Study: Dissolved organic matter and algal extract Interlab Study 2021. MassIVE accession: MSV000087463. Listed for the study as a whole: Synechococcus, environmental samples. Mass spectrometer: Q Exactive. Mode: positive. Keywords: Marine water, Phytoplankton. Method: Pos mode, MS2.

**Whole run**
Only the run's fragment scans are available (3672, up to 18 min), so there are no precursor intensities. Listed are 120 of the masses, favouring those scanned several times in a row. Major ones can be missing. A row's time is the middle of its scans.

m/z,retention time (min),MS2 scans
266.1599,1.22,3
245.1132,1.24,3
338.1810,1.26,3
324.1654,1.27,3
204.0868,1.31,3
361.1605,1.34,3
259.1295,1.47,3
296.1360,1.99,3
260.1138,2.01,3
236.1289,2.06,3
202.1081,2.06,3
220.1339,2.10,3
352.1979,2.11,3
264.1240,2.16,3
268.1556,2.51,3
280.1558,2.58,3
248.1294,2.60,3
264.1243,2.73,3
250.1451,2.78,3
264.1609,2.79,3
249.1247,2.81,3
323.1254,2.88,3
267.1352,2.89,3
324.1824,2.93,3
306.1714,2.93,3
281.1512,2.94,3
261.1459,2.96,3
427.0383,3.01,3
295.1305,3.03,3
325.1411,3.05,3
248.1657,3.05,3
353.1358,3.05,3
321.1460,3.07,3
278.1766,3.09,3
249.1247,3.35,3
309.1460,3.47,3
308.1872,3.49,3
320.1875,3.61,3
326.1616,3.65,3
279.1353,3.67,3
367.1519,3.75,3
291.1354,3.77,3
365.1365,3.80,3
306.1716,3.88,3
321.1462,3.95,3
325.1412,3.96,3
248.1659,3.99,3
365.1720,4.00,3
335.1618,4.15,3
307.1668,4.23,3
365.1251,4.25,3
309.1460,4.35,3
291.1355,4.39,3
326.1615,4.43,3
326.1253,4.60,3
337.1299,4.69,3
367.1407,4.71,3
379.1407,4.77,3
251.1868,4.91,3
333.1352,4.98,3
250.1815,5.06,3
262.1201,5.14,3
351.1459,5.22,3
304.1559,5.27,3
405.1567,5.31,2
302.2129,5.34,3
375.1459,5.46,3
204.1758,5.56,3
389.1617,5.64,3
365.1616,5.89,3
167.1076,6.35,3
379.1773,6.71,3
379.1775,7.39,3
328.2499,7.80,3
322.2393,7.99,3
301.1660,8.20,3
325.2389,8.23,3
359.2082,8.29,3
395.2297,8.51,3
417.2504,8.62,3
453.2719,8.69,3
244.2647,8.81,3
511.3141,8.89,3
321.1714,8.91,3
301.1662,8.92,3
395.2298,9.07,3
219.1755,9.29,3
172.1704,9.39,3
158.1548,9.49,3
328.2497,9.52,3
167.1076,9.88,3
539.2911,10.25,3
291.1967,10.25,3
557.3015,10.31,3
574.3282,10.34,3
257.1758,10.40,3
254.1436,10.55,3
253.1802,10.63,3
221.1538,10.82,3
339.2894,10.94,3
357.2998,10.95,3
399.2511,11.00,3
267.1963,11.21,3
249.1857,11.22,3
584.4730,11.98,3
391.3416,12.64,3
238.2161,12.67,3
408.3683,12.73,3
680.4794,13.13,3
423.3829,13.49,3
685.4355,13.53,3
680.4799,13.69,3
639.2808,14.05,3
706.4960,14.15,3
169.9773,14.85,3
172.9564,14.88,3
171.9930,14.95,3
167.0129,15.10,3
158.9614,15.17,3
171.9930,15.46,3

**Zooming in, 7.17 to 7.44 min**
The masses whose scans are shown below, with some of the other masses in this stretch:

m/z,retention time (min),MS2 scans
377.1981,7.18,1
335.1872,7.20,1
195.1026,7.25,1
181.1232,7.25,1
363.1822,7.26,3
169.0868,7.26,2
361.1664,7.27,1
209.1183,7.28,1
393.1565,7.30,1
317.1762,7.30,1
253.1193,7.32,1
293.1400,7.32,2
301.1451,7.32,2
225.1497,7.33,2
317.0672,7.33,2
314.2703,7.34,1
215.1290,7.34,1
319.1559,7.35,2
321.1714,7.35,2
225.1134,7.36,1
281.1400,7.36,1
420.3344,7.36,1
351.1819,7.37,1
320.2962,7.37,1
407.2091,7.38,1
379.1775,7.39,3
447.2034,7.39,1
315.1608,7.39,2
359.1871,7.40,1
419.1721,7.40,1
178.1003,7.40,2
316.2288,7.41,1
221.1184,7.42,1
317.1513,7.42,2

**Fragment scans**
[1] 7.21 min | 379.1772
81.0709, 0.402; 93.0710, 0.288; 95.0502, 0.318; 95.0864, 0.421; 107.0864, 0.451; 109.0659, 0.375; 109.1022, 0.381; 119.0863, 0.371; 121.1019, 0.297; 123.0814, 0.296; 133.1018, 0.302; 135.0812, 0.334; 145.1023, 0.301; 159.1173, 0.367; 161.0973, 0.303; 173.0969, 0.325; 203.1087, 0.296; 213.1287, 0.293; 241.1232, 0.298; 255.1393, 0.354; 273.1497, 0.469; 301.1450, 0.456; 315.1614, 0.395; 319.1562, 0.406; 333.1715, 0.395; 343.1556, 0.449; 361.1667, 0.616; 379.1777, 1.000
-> C20H27O7+; most likely C20H26O7 as [M+H]+. No structure assigned. (p = 0.83).
Peak assignments: m/z 81.0709 C6H9+; m/z 93.0710 C7H9+; m/z 95.0502 C6H7O+; m/z 95.0864 C7H11+; m/z 107.0864 C8H11+; m/z 109.0659 C7H9O+; m/z 109.1022 C8H13+; m/z 119.0863 C9H11+; m/z 145.1023 C11H13+; m/z 159.1173 C12H15+; m/z 161.0973 C11H13O+; m/z 173.0969 C12H13O+; m/z 203.1087 C13H15O2+; m/z 213.1287 C15H17O+; m/z 241.1232 C16H17O2+; m/z 255.1393 C17H19O2+; m/z 273.1497 C17H21O3+; m/z 301.1450 C18H21O4+ (loss of C2H6O3); m/z 315.1614 C19H23O4+ (loss of CH2O2 + H2O); m/z 319.1562 C18H23O5+ (loss of C2H4O2); m/z 333.1715 C19H25O5+ (loss of CH2O2); m/z 343.1556 C20H23O5+ (loss of 2 H2O); m/z 361.1667 C20H25O6+ (loss of H2O); m/z 379.1777 precursor
Ranked candidates for C20H26O7 [M+H]+: Chaparrinone, CC1=CC(=O)C(O)C2(C)C1CC1OC(=O)CC3C(C)C(O)C4(O)OCC13C42: 19%; CC1COC2C1C13OC4OC(=O)CC45C(C(C)(C)C)CC(OC1=O)C35C2O: 7%; CC1COC2CC34C5CC(C(C)(C)C)C36CC(=O)OC6OC4(C(=O)O5)C12O: 4%; CC12CCC3C(=CC4OC(=O)C5(C)C4C34CCC5(O)OC4)C1(O)OCC2O: 3%; other: 67%

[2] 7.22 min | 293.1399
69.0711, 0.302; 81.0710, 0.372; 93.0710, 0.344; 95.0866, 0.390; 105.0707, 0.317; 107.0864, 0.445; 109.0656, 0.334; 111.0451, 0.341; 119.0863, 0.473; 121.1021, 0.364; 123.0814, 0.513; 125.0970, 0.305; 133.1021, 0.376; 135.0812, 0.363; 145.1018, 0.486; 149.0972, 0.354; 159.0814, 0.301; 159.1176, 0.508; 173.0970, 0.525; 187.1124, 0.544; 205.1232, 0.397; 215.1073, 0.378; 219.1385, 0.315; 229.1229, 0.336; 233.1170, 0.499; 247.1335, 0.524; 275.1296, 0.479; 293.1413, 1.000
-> Ion formula C16H21O5+; adduct and structure open. (p = 1.00).
Peak assignments: m/z 69.0711 C5H9+; m/z 81.0710 C6H9+; m/z 93.0710 C7H9+; m/z 95.0866 C7H11+; m/z 105.0707 C8H9+; m/z 107.0864 C8H11+; m/z 109.0656 C7H9O+; m/z 111.0451 C6H7O2+; m/z 119.0863 C9H11+; m/z 125.0970 C8H13O+; m/z 145.1018 C11H13+; m/z 149.0972 C10H13O+; m/z 159.0814 C11H11O+; m/z 159.1176 C12H15+; m/z 173.0970 C12H13O+; m/z 187.1124 C13H15O+; m/z 205.1232 C13H17O2+ (loss of C3H4O3); m/z 215.1073 C14H15O2+ (loss of C2H6O3); m/z 219.1385 C14H19O2+ (loss of C2H2O3); m/z 229.1229 C15H17O2+ (loss of CH2O2 + H2O); m/z 247.1335 C15H19O3+ (loss of CH2O2); m/z 275.1296 C16H19O4+ (loss of H2O); m/z 293.1413 precursor

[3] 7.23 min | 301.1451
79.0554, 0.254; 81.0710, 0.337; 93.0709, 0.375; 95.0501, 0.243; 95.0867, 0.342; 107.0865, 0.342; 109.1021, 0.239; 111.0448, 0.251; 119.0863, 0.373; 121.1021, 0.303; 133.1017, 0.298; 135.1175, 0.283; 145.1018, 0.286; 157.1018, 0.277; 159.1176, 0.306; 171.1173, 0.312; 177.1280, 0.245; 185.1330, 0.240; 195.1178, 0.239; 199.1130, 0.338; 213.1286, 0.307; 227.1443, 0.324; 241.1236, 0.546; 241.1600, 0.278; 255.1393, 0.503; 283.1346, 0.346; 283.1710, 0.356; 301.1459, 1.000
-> Ion formula C18H21O4+; adduct and structure open. (p = 0.97).
Peak assignments: m/z 79.0554 C6H7+; m/z 81.0710 C6H9+; m/z 93.0709 C7H9+; m/z 95.0501 C6H7O+; m/z 95.0867 C7H11+; m/z 107.0865 C8H11+; m/z 109.1021 C8H13+; m/z 111.0448 C6H7O2+; m/z 119.0863 C9H11+; m/z 135.1175 C10H15+; m/z 145.1018 C11H13+; m/z 157.1018 C12H13+; m/z 159.1176 C12H15+; m/z 171.1173 C13H15+; m/z 177.1280 C12H17O+; m/z 185.1330 C14H17+; m/z 195.1178 C15H15+; m/z 199.1130 C14H15O+; m/z 213.1286 C15H17O+ (loss of C3H4O3); m/z 227.1443 C16H19O+ (loss of C2H2O3); m/z 241.1236 C16H17O2+ (loss of C2H4O2); m/z 255.1393 C17H19O2+ (loss of CH2O2); m/z 283.1346 C18H19O3+ (loss of H2O); m/z 301.1459 precursor

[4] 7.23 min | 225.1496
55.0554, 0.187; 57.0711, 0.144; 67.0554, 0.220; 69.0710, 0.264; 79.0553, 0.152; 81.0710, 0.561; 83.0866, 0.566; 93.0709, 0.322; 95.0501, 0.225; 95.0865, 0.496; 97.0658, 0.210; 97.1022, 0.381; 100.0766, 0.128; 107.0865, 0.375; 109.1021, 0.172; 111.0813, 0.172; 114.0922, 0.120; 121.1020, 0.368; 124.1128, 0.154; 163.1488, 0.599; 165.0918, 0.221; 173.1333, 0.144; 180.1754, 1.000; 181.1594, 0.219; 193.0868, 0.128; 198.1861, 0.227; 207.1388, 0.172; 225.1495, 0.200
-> Ion formula C13H21O3+; adduct and structure open. (p = 0.98).
Peak assignments: m/z 55.0554 C4H7+; m/z 57.0711 C4H9+; m/z 67.0554 C5H7+; m/z 69.0710 C5H9+; m/z 79.0553 C6H7+; m/z 81.0710 C6H9+; m/z 83.0866 C6H11+; m/z 93.0709 C7H9+; m/z 95.0501 C6H7O+; m/z 95.0865 C7H11+; m/z 97.0658 C6H9O+; m/z 97.1022 C7H13+; m/z 107.0865 C8H11+; m/z 109.1021 C8H13+; m/z 111.0813 C7H11O+; m/z 163.1488 C12H19+ (loss of CH2O3); m/z 165.0918 C10H13O2+ (loss of C3H8O); m/z 181.1594 C12H21O+ (loss of CO2); m/z 207.1388 C13H19O2+ (loss of H2O); m/z 225.1495 precursor

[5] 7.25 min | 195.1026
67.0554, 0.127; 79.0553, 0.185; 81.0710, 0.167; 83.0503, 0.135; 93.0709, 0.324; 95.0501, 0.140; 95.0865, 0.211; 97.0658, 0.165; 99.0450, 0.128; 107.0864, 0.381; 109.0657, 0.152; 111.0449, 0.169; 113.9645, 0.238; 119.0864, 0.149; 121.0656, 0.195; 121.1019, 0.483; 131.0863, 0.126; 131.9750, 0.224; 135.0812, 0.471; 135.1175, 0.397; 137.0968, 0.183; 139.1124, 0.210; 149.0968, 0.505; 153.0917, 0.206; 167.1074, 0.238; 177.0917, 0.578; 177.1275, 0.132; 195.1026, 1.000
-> Ion formula C11H15O3+; adduct and structure open. (p = 1.00).
Peak assignments: m/z 67.0554 C5H7+; m/z 79.0553 C6H7+; m/z 81.0710 C6H9+; m/z 83.0503 C5H7O+; m/z 93.0709 C7H9+; m/z 95.0501 C6H7O+; m/z 95.0865 C7H11+; m/z 97.0658 C6H9O+ (loss of C5H6O2); m/z 99.0450 C5H7O2+ (loss of C6H8O); m/z 107.0864 C8H11+ (loss of C3H4O3); m/z 109.0657 C7H9O+ (loss of C4H6O2); m/z 111.0449 C6H7O2+ (loss of C5H8O); m/z 119.0864 C9H11+ (loss of C2H4O3); m/z 121.0656 C8H9O+ (loss of C3H6O2); m/z 131.0863 C10H11+ (loss of CH2O2 + H2O); m/z 137.0968 C9H13O+ (loss of C2H2O2); m/z 139.1124 C9H15O+ (loss of C2O2); m/z 149.0968 C10H13O+ (loss of CH2O2); m/z 153.0917 C9H13O2+ (loss of C2H2O); m/z 167.1074 C10H15O2+ (loss of CO); m/z 177.0917 C11H13O2+ (loss of H2O); m/z 195.1026 precursor

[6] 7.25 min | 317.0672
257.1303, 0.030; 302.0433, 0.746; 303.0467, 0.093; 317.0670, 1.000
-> Ion formula C16H13O7+; adduct and structure open. (p = 1.00).
Peak assignments: m/z 302.0433 C15H10O7+•; m/z 317.0670 precursor

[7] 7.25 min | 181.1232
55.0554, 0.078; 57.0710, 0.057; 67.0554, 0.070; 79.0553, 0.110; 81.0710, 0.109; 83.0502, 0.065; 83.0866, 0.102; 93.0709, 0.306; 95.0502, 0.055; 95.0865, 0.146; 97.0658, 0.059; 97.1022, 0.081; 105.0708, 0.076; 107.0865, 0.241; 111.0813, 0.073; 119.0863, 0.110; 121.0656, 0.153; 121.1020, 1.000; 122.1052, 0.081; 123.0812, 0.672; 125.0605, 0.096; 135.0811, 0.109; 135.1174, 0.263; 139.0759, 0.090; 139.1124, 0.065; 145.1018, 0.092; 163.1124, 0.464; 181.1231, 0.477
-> Ion formula C11H17O2+; adduct and structure open. (p = 1.00).
Peak assignments: m/z 55.0554 C4H7+; m/z 57.0710 C4H9+; m/z 67.0554 C5H7+; m/z 79.0553 C6H7+; m/z 81.0710 C6H9+; m/z 83.0502 C5H7O+ (loss of C6H10O); m/z 83.0866 C6H11+ (loss of C5H6O2); m/z 93.0709 C7H9+ (loss of C4H8O2); m/z 95.0502 C6H7O+ (loss of C5H10O); m/z 95.0865 C7H11+ (loss of C4H6O2); m/z 97.0658 C6H9O+ (loss of C5H8O); m/z 97.1022 C7H13+ (loss of C4H4O2); m/z 105.0708 C8H9+ (loss of C3H8O2); m/z 107.0865 C8H11+ (loss of C3H6O2); m/z 111.0813 C7H11O+ (loss of C4H6O); m/z 119.0863 C9H11+ (loss of C2H6O2); m/z 121.0656 C8H9O+ (loss of C3H8O); m/z 125.0605 C7H9O2+ (loss of C4H8); m/z 135.1174 C10H15+ (loss of CH2O2); m/z 139.0759 C8H11O2+ (loss of C3H6); m/z 139.1124 C9H15O+ (loss of C2H2O); m/z 145.1018 C11H13+ (loss of 2 H2O); m/z 163.1124 C11H15O+ (loss of H2O); m/z 181.1231 precursor

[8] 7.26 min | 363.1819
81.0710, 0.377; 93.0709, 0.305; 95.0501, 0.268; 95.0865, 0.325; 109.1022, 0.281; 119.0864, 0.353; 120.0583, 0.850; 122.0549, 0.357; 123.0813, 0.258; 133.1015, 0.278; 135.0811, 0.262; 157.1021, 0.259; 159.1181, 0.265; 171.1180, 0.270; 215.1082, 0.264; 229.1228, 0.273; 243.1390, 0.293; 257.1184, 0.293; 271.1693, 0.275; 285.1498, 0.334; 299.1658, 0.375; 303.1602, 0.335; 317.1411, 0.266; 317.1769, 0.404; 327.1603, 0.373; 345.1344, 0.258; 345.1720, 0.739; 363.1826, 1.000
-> C20H27O6+; most likely C20H26O6 as [M+H]+. No structure assigned. (p = 0.83).
Peak assignments: m/z 81.0710 C6H9+; m/z 93.0709 C7H9+; m/z 95.0501 C6H7O+; m/z 95.0865 C7H11+; m/z 109.1022 C8H13+; m/z 119.0864 C9H11+; m/z 120.0583 C8H8O+•; m/z 157.1021 C12H13+; m/z 159.1181 C12H15+; m/z 171.1180 C13H15+; m/z 215.1082 C14H15O2+; m/z 229.1228 C15H17O2+; m/z 243.1390 C16H19O2+; m/z 257.1184 C16H17O3+; m/z 271.1693 C18H23O2+ (loss of C2H4O4); m/z 285.1498 C18H21O3+ (loss of C2H6O3); m/z 299.1658 C19H23O3+ (loss of CH2O2 + H2O); m/z 303.1602 C18H23O4+ (loss of C2H4O2); m/z 317.1411 C18H21O5+ (loss of C2H6O); m/z 317.1769 C19H25O4+ (loss of CH2O2); m/z 327.1603 C20H23O4+ (loss of 2 H2O); m/z 345.1720 C20H25O5+ (loss of H2O); m/z 363.1826 precursor

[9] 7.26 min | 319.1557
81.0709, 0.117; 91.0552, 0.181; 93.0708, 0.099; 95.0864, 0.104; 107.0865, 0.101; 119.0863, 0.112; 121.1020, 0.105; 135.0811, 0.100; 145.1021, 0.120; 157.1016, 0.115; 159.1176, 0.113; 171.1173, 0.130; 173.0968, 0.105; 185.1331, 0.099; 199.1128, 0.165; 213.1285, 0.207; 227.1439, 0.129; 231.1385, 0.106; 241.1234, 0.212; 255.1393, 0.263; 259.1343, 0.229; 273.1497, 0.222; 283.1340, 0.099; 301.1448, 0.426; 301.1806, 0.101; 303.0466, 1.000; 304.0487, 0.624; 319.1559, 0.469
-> C18H23O5+; most likely C18H22O5 as [M+H]+. No structure assigned. (p = 0.89).
Peak assignments: m/z 81.0709 C6H9+; m/z 91.0552 C7H7+; m/z 93.0708 C7H9+; m/z 95.0864 C7H11+; m/z 107.0865 C8H11+; m/z 119.0863 C9H11+; m/z 145.1021 C11H13+; m/z 157.1016 C12H13+; m/z 159.1176 C12H15+; m/z 171.1173 C13H15+; m/z 173.0968 C12H13O+; m/z 185.1331 C14H17+; m/z 199.1128 C14H15O+; m/z 213.1285 C15H17O+; m/z 227.1439 C16H19O+ (loss of C2H4O4); m/z 231.1385 C15H19O2+ (loss of C3H4O3); m/z 241.1234 C16H17O2+ (loss of C2H6O3); m/z 255.1393 C17H19O2+ (loss of CH2O2 + H2O); m/z 259.1343 C16H19O3+ (loss of C2H4O2); m/z 273.1497 C17H21O3+ (loss of CH2O2); m/z 283.1340 C18H19O3+ (loss of 2 H2O); m/z 301.1448 C18H21O4+ (loss of H2O); m/z 319.1559 precursor

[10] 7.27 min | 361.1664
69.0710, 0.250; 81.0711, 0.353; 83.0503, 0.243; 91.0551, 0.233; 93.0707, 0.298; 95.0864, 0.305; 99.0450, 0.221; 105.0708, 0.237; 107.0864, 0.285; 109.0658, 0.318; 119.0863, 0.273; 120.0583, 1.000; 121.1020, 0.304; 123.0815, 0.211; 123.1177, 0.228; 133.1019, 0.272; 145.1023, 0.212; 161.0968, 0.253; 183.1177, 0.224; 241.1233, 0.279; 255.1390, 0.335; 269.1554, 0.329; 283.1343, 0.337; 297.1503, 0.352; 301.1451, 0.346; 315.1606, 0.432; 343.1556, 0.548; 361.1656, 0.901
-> Ion formula C20H25O6+; adduct and structure open. (p = 1.00).
Peak assignments: m/z 69.0710 C5H9+; m/z 81.0711 C6H9+; m/z 83.0503 C5H7O+; m/z 91.0551 C7H7+; m/z 93.0707 C7H9+; m/z 95.0864 C7H11+; m/z 99.0450 C5H7O2+; m/z 105.0708 C8H9+; m/z 107.0864 C8H11+; m/z 109.0658 C7H9O+; m/z 119.0863 C9H11+; m/z 120.0583 C8H8O+•; m/z 123.1177 C9H15+; m/z 145.1023 C11H13+; m/z 161.0968 C11H13O+; m/z 183.1177 C14H15+; m/z 241.1233 C16H17O2+; m/z 255.1390 C17H19O2+; m/z 269.1554 C18H21O2+ (loss of C2H4O4); m/z 283.1343 C18H19O3+ (loss of C2H6O3); m/z 297.1503 C19H21O3+ (loss of CH2O2 + H2O); m/z 301.1451 C18H21O4+ (loss of C2H4O2); m/z 315.1606 C19H23O4+ (loss of CH2O2); m/z 343.1556 C20H23O5+ (loss of H2O); m/z 361.1656 precursor

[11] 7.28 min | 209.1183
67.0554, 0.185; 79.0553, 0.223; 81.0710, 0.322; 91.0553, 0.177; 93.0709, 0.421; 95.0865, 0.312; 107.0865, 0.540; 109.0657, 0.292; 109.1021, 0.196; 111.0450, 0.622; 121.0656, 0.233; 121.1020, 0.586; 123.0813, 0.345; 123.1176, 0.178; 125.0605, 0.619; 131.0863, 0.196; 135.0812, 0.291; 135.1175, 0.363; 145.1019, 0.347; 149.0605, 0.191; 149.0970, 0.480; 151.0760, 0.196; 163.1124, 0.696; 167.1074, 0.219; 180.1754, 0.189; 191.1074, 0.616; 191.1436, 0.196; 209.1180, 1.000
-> Ion formula C12H17O3+; adduct and structure open. (p = 1.00).
Peak assignments: m/z 67.0554 C5H7+; m/z 79.0553 C6H7+; m/z 81.0710 C6H9+; m/z 91.0553 C7H7+; m/z 93.0709 C7H9+; m/z 95.0865 C7H11+; m/z 107.0865 C8H11+; m/z 109.0657 C7H9O+; m/z 109.1021 C8H13+; m/z 111.0450 C6H7O2+ (loss of C6H10O); m/z 121.0656 C8H9O+ (loss of C4H8O2); m/z 123.1176 C9H15+ (loss of C3H2O3); m/z 125.0605 C7H9O2+ (loss of C5H8O); m/z 131.0863 C10H11+ (loss of C2H6O3); m/z 135.1175 C10H15+ (loss of C2H2O3); m/z 145.1019 C11H13+ (loss of CH2O2 + H2O); m/z 149.0605 C9H9O2+ (loss of C3H8O); m/z 149.0970 C10H13O+ (loss of C2H4O2); m/z 151.0760 C9H11O2+ (loss of C3H6O); m/z 163.1124 C11H15O+ (loss of CH2O2); m/z 167.1074 C10H15O2+ (loss of C2H2O); m/z 191.1074 C12H15O2+ (loss of H2O); m/z 209.1180 precursor

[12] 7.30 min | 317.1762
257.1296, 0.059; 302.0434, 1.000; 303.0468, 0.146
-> Ion formula probably C19H25O4+. A better scan would help confirm this.

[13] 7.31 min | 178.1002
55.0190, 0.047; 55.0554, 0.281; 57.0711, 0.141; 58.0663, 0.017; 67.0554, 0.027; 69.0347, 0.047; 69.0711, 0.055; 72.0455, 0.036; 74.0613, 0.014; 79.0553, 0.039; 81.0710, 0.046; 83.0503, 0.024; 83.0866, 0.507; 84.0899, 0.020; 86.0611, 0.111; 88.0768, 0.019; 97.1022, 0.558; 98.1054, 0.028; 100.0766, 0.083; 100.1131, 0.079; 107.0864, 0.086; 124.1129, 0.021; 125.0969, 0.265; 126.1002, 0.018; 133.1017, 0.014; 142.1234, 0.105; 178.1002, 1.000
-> C8H17ClNO+; most likely C8H16ClNO as [M+H]+. No structure assigned. (p = 0.89).
Peak assignments: m/z 55.0190 C3H3O+; m/z 55.0554 C4H7+; m/z 57.0711 C4H9+; m/z 67.0554 C5H7+; m/z 69.0347 C4H5O+; m/z 69.0711 C5H9+; m/z 72.0455 C3H6NO+; m/z 79.0553 C6H7+; m/z 81.0710 C6H9+; m/z 83.0503 C5H7O+; m/z 83.0866 C6H11+ (loss of C2H6ClNO); m/z 86.0611 C4H8NO+ (loss of C4H9Cl); m/z 97.1022 C7H13+ (loss of CH4ClNO); m/z 100.0766 C5H10NO+ (loss of C3H7Cl); m/z 100.1131 C6H14N+ (loss of C2H3ClO); m/z 142.1234 C8H16NO+ (loss of HCl); m/z 178.1002 precursor
Ranked candidates for C8H16ClNO [M+H]+: 8-chlorooctanamide, NC(=O)CCCCCCCCl: 34%; 3-chlorooctanamide, CCCCCC(Cl)CC(N)=O: 6%; other: 60%

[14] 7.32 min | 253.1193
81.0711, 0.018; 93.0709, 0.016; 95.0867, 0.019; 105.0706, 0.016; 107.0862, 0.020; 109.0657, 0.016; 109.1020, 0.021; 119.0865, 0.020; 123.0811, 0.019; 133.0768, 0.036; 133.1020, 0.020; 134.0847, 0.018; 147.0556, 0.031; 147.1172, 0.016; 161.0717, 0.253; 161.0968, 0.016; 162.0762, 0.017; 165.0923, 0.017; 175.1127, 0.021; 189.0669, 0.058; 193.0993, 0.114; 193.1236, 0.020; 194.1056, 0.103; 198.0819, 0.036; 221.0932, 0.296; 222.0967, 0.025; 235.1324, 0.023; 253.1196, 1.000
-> C12H17N2O4+; most likely C12H16N2O4 as [M+H]+. No structure assigned. (p = 0.96).
Peak assignments: m/z 81.0711 C6H9+; m/z 93.0709 C7H9+; m/z 95.0867 C7H11+; m/z 105.0706 C8H9+; m/z 107.0862 C8H11+; m/z 109.0657 C7H9O+; m/z 109.1020 C8H13+; m/z 119.0865 C9H11+; m/z 133.0768 C8H9N2+; m/z 147.0556 C8H7N2O+; m/z 147.1172 C11H15+; m/z 161.0717 C9H9N2O+ (loss of C3H8O3); m/z 161.0968 C11H13O+ (loss of CH4N2O3); m/z 165.0923 C10H13O2+ (loss of C2H4N2O2); m/z 189.0669 C10H9N2O2+; m/z 193.0993 C10H13N2O2+ (loss of C2H4O2); m/z 194.1056 C10H14N2O2+•; m/z 221.0932 C11H13N2O3+ (loss of CH4O); m/z 253.1196 precursor
Ranked candidates for C12H16N2O4 [M+H]+: methyl 3-[5-(3-methoxy-3-oxopropyl)pyrazin-2-yl]propanoate, COC(=O)CCc1cnc(CCC(=O)OC)cn1: 11%; other: 89%

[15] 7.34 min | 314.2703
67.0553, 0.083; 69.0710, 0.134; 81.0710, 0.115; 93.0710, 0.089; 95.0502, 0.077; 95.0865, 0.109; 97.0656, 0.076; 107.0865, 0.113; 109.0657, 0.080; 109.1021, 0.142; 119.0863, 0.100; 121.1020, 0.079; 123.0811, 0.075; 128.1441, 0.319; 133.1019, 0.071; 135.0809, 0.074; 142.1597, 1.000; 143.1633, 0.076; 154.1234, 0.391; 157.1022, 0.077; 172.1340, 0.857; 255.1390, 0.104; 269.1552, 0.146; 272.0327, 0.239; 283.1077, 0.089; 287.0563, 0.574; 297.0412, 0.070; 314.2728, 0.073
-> Ion formula C18H36NO3+; adduct and structure open. (p = 0.93).
Peak assignments: m/z 67.0553 C5H7+; m/z 69.0710 C5H9+; m/z 81.0710 C6H9+; m/z 93.0710 C7H9+; m/z 95.0502 C6H7O+; m/z 95.0865 C7H11+; m/z 97.0656 C6H9O+; m/z 107.0865 C8H11+; m/z 109.0657 C7H9O+; m/z 109.1021 C8H13+; m/z 119.0863 C9H11+; m/z 128.1441 C8H18N+; m/z 142.1597 C9H20N+; m/z 154.1234 C9H16NO+; m/z 157.1022 C12H13+; m/z 172.1340 C9H18NO2+; m/z 314.2728 precursor

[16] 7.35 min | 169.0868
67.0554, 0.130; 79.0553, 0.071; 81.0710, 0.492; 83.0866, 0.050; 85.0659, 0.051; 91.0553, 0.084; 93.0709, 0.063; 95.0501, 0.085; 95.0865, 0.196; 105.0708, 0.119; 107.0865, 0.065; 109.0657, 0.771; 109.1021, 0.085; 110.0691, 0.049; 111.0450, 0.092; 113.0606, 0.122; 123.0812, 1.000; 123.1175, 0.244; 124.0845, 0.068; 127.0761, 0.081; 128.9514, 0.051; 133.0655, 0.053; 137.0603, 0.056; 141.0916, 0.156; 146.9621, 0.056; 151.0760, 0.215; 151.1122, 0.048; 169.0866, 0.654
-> Ion formula C9H13O3+; adduct and structure open. (p = 1.00).
Peak assignments: m/z 67.0554 C5H7+; m/z 79.0553 C6H7+ (loss of C3H6O3); m/z 81.0710 C6H9+ (loss of C3H4O3); m/z 83.0866 C6H11+ (loss of C3H2O3); m/z 85.0659 C5H9O+ (loss of C4H4O2); m/z 91.0553 C7H7+ (loss of C2H6O3); m/z 93.0709 C7H9+ (loss of C2H4O3); m/z 95.0501 C6H7O+ (loss of C3H6O2); m/z 95.0865 C7H11+ (loss of C2H2O3); m/z 105.0708 C8H9+ (loss of CH2O2 + H2O); m/z 107.0865 C8H11+ (loss of CH2O3); m/z 109.0657 C7H9O+ (loss of C2H4O2); m/z 111.0450 C6H7O2+ (loss of C3H6O); m/z 113.0606 C6H9O2+ (loss of C3H4O); m/z 127.0761 C7H11O2+ (loss of C2H2O); m/z 133.0655 C9H9O+ (loss of 2 H2O); m/z 137.0603 C8H9O2+ (loss of CH4O); m/z 141.0916 C8H13O2+ (loss of CO); m/z 151.0760 C9H11O2+ (loss of H2O); m/z 169.0866 precursor

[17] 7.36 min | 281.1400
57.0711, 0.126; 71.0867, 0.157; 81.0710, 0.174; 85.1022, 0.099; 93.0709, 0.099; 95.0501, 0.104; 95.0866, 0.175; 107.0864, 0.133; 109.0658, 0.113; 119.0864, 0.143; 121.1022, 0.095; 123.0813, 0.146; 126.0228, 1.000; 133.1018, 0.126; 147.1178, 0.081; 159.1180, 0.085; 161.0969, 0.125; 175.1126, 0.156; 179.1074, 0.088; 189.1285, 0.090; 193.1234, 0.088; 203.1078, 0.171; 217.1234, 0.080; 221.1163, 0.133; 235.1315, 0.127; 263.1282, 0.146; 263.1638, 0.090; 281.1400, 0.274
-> Ion formula C15H21O5+; adduct and structure open. (p = 1.00).
Peak assignments: m/z 57.0711 C4H9+; m/z 71.0867 C5H11+; m/z 81.0710 C6H9+; m/z 85.1022 C6H13+; m/z 93.0709 C7H9+; m/z 95.0501 C6H7O+; m/z 95.0866 C7H11+; m/z 107.0864 C8H11+; m/z 109.0658 C7H9O+; m/z 119.0864 C9H11+; m/z 147.1178 C11H15+; m/z 159.1180 C12H15+; m/z 161.0969 C11H13O+; m/z 175.1126 C12H15O+; m/z 179.1074 C11H15O2+; m/z 189.1285 C13H17O+ (loss of C2H4O4); m/z 193.1234 C12H17O2+ (loss of C3H4O3); m/z 203.1078 C13H15O2+ (loss of C2H6O3); m/z 217.1234 C14H17O2+ (loss of CH2O2 + H2O); m/z 263.1282 C15H19O4+ (loss of H2O); m/z 281.1400 precursor

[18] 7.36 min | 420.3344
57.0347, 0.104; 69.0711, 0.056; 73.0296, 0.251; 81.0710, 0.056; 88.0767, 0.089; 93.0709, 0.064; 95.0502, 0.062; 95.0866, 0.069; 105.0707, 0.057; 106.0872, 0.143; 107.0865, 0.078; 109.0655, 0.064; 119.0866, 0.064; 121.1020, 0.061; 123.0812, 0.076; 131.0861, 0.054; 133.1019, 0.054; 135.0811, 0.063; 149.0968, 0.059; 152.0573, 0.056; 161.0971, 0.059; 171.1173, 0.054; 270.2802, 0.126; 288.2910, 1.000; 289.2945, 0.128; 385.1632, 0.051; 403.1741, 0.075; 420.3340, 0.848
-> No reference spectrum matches. Ranked ion formulas (unconfirmed): C22H46NO6+, score 0.61. If C22H46NO6+: peaks explained: 288.2910 C17H38NO2+, 270.2802 C17H36NO+, 171.1173 C13H15+, 161.0971 C11H13O+, 149.0968 C10H13O+, 131.0861 C10H11+, 119.0866 C9H11+, 109.0655 C7H9O+, 107.0865 C8H11+, 105.0707 C8H9+, 95.0866 C7H11+, 95.0502 C6H7O+, 93.0709 C7H9+, 81.0710 C6H9+, 73.0296 C3H5O2+, 69.0711 C5H9+, 57.0347 C3H5O+. Precursor loses C5H8O4 to 288.2910.

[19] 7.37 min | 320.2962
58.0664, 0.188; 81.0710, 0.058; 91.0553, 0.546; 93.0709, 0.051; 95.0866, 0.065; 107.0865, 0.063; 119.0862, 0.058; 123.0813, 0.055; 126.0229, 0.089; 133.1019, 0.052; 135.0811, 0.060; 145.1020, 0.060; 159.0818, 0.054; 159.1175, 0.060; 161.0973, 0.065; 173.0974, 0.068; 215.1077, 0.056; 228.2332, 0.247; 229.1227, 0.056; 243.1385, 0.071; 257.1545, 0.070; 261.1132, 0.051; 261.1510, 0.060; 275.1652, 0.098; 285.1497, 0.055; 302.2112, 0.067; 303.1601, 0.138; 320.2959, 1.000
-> C21H38NO+; most likely C21H38NO as [M]+. No structure assigned. (p = 0.89). Likely class: Benzene and substituted derivatives.
Peak assignments: m/z 58.0664 C3H8N+; m/z 81.0710 C6H9+; m/z 91.0553 C7H7+; m/z 93.0709 C7H9+; m/z 95.0866 C7H11+; m/z 107.0865 C8H11+; m/z 119.0862 C9H11+; m/z 145.1020 C11H13+; m/z 159.1175 C12H15+; m/z 161.0973 C11H13O+; m/z 228.2332 C14H30NO+ (loss of C7H8); m/z 320.2959 precursor
Ranked candidates for C21H38NO [M]+: benzyl-(12-hydroxydodecyl)-dimethylazanium, C[N+](C)(CCCCCCCCCCCCO)Cc1ccccc1: 27%; benzyl-(2-hydroxydodecyl)-dimethylazanium, CCCCCCCCCCC(O)C[N+](C)(C)Cc1ccccc1: 4%; other: 69%

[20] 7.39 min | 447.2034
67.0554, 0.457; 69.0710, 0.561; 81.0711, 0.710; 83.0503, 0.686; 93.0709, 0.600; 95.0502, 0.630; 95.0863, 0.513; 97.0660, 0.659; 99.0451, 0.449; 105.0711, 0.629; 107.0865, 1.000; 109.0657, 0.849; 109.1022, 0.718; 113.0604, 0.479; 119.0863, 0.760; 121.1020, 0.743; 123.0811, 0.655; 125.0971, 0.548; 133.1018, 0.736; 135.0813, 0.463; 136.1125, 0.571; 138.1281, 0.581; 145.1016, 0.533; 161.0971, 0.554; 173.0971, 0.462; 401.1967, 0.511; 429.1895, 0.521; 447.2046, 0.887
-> Ion formula C24H31O8+; adduct and structure open. (p = 1.00).
Peak assignments: m/z 67.0554 C5H7+; m/z 69.0710 C5H9+; m/z 81.0711 C6H9+; m/z 83.0503 C5H7O+; m/z 93.0709 C7H9+; m/z 95.0502 C6H7O+; m/z 95.0863 C7H11+; m/z 97.0660 C6H9O+; m/z 99.0451 C5H7O2+; m/z 105.0711 C8H9+; m/z 107.0865 C8H11+; m/z 109.0657 C7H9O+; m/z 109.1022 C8H13+; m/z 113.0604 C6H9O2+; m/z 119.0863 C9H11+; m/z 125.0971 C8H13O+; m/z 145.1016 C11H13+; m/z 161.0971 C11H13O+; m/z 173.0971 C12H13O+; m/z 401.1967 C23H29O6+ (loss of CH2O2); m/z 447.2046 precursor

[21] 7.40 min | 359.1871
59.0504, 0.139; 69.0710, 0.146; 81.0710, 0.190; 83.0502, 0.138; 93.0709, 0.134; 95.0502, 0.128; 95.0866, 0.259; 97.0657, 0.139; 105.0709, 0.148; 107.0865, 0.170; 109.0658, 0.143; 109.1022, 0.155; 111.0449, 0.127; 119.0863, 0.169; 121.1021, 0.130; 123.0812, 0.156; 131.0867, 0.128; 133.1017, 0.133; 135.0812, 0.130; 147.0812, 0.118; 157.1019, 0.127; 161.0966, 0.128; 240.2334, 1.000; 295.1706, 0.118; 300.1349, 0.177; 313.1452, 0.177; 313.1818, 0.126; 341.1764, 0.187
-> C21H27O5+; most likely C21H26O5 as [M+H]+. No structure assigned. (p = 0.86).
Peak assignments: m/z 59.0504 C3H7O+; m/z 69.0710 C5H9+; m/z 81.0710 C6H9+; m/z 83.0502 C5H7O+; m/z 93.0709 C7H9+; m/z 95.0502 C6H7O+; m/z 95.0866 C7H11+; m/z 97.0657 C6H9O+; m/z 105.0709 C8H9+; m/z 107.0865 C8H11+; m/z 109.0658 C7H9O+; m/z 109.1022 C8H13+; m/z 111.0449 C6H7O2+; m/z 119.0863 C9H11+; m/z 131.0867 C10H11+; m/z 147.0812 C10H11O+; m/z 157.1019 C12H13+; m/z 161.0966 C11H13O+; m/z 295.1706 C20H23O2+ (loss of CH2O2 + H2O); m/z 313.1452 C19H21O4+ (loss of C2H6O); m/z 313.1818 C20H25O3+ (loss of CH2O2); m/z 341.1764 C21H25O4+ (loss of H2O)

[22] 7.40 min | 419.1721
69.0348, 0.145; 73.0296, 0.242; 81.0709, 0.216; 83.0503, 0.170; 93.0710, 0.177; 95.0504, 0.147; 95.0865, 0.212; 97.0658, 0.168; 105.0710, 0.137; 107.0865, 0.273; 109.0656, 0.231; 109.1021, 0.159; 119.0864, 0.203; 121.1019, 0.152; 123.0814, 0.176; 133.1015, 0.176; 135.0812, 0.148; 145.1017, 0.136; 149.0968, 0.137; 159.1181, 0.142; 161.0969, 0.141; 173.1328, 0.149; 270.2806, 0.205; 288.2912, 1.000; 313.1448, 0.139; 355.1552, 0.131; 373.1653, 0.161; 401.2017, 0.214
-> C22H27O8+; most likely C22H26O8 as [M+H]+. No structure assigned. (p = 0.83).
Peak assignments: m/z 69.0348 C4H5O+; m/z 73.0296 C3H5O2+; m/z 81.0709 C6H9+; m/z 83.0503 C5H7O+; m/z 93.0710 C7H9+; m/z 95.0504 C6H7O+; m/z 95.0865 C7H11+; m/z 97.0658 C6H9O+; m/z 105.0710 C8H9+; m/z 107.0865 C8H11+; m/z 109.0656 C7H9O+; m/z 109.1021 C8H13+; m/z 119.0864 C9H11+; m/z 145.1017 C11H13+; m/z 149.0968 C10H13O+; m/z 159.1181 C12H15+; m/z 161.0969 C11H13O+; m/z 173.1328 C13H17+; m/z 313.1448 C19H21O4+; m/z 355.1552 C21H23O5+ (loss of CH2O2 + H2O); m/z 373.1653 C21H25O6+ (loss of CH2O2)

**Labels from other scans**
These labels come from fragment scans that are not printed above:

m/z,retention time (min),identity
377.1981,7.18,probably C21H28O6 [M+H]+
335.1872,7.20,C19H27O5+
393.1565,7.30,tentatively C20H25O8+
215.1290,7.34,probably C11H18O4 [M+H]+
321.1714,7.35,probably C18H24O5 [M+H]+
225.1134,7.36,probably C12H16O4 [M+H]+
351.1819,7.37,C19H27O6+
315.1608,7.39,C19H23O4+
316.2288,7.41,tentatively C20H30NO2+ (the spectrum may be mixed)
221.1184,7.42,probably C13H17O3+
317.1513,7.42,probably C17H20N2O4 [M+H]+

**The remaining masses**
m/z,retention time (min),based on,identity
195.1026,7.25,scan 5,C11H15O3+
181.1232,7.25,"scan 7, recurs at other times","C11H17O2+ (perhaps background, or a peak's tail)"
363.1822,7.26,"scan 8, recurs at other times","probably C20H26O6 [M+H]+ (perhaps background, or a peak's tail)"
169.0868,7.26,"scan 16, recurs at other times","C9H13O3+ (perhaps background, or a peak's tail)"
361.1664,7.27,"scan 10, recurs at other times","C20H25O6+ (perhaps background, or a peak's tail)"
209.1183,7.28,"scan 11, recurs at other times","C12H17O3+ (perhaps background, or a peak's tail)"
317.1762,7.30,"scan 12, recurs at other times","tentatively C19H25O4+ (perhaps background, or a peak's tail)"
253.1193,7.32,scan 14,probably C12H16N2O4 [M+H]+
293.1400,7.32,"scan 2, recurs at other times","C16H21O5+ (perhaps background, or a peak's tail)"
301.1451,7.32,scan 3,C18H21O4+
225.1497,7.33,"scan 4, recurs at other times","C13H21O3+ (perhaps background, or a peak's tail)"
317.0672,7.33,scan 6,C16H13O7+
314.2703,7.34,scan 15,C18H36NO3+
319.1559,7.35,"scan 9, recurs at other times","probably C18H22O5 [M+H]+ (perhaps background, or a peak's tail)"
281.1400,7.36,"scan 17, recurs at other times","C15H21O5+ (perhaps background, or a peak's tail)"
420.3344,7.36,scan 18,unknown
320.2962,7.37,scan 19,probably C21H38NO [M]+
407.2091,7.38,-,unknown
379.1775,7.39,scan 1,probably C20H26O7 [M+H]+
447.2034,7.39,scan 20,C24H31O8+
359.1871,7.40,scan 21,probably C21H26O5 [M+H]+
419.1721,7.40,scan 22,probably C22H26O8 [M+H]+
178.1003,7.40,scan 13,probably C8H16ClNO [M+H]+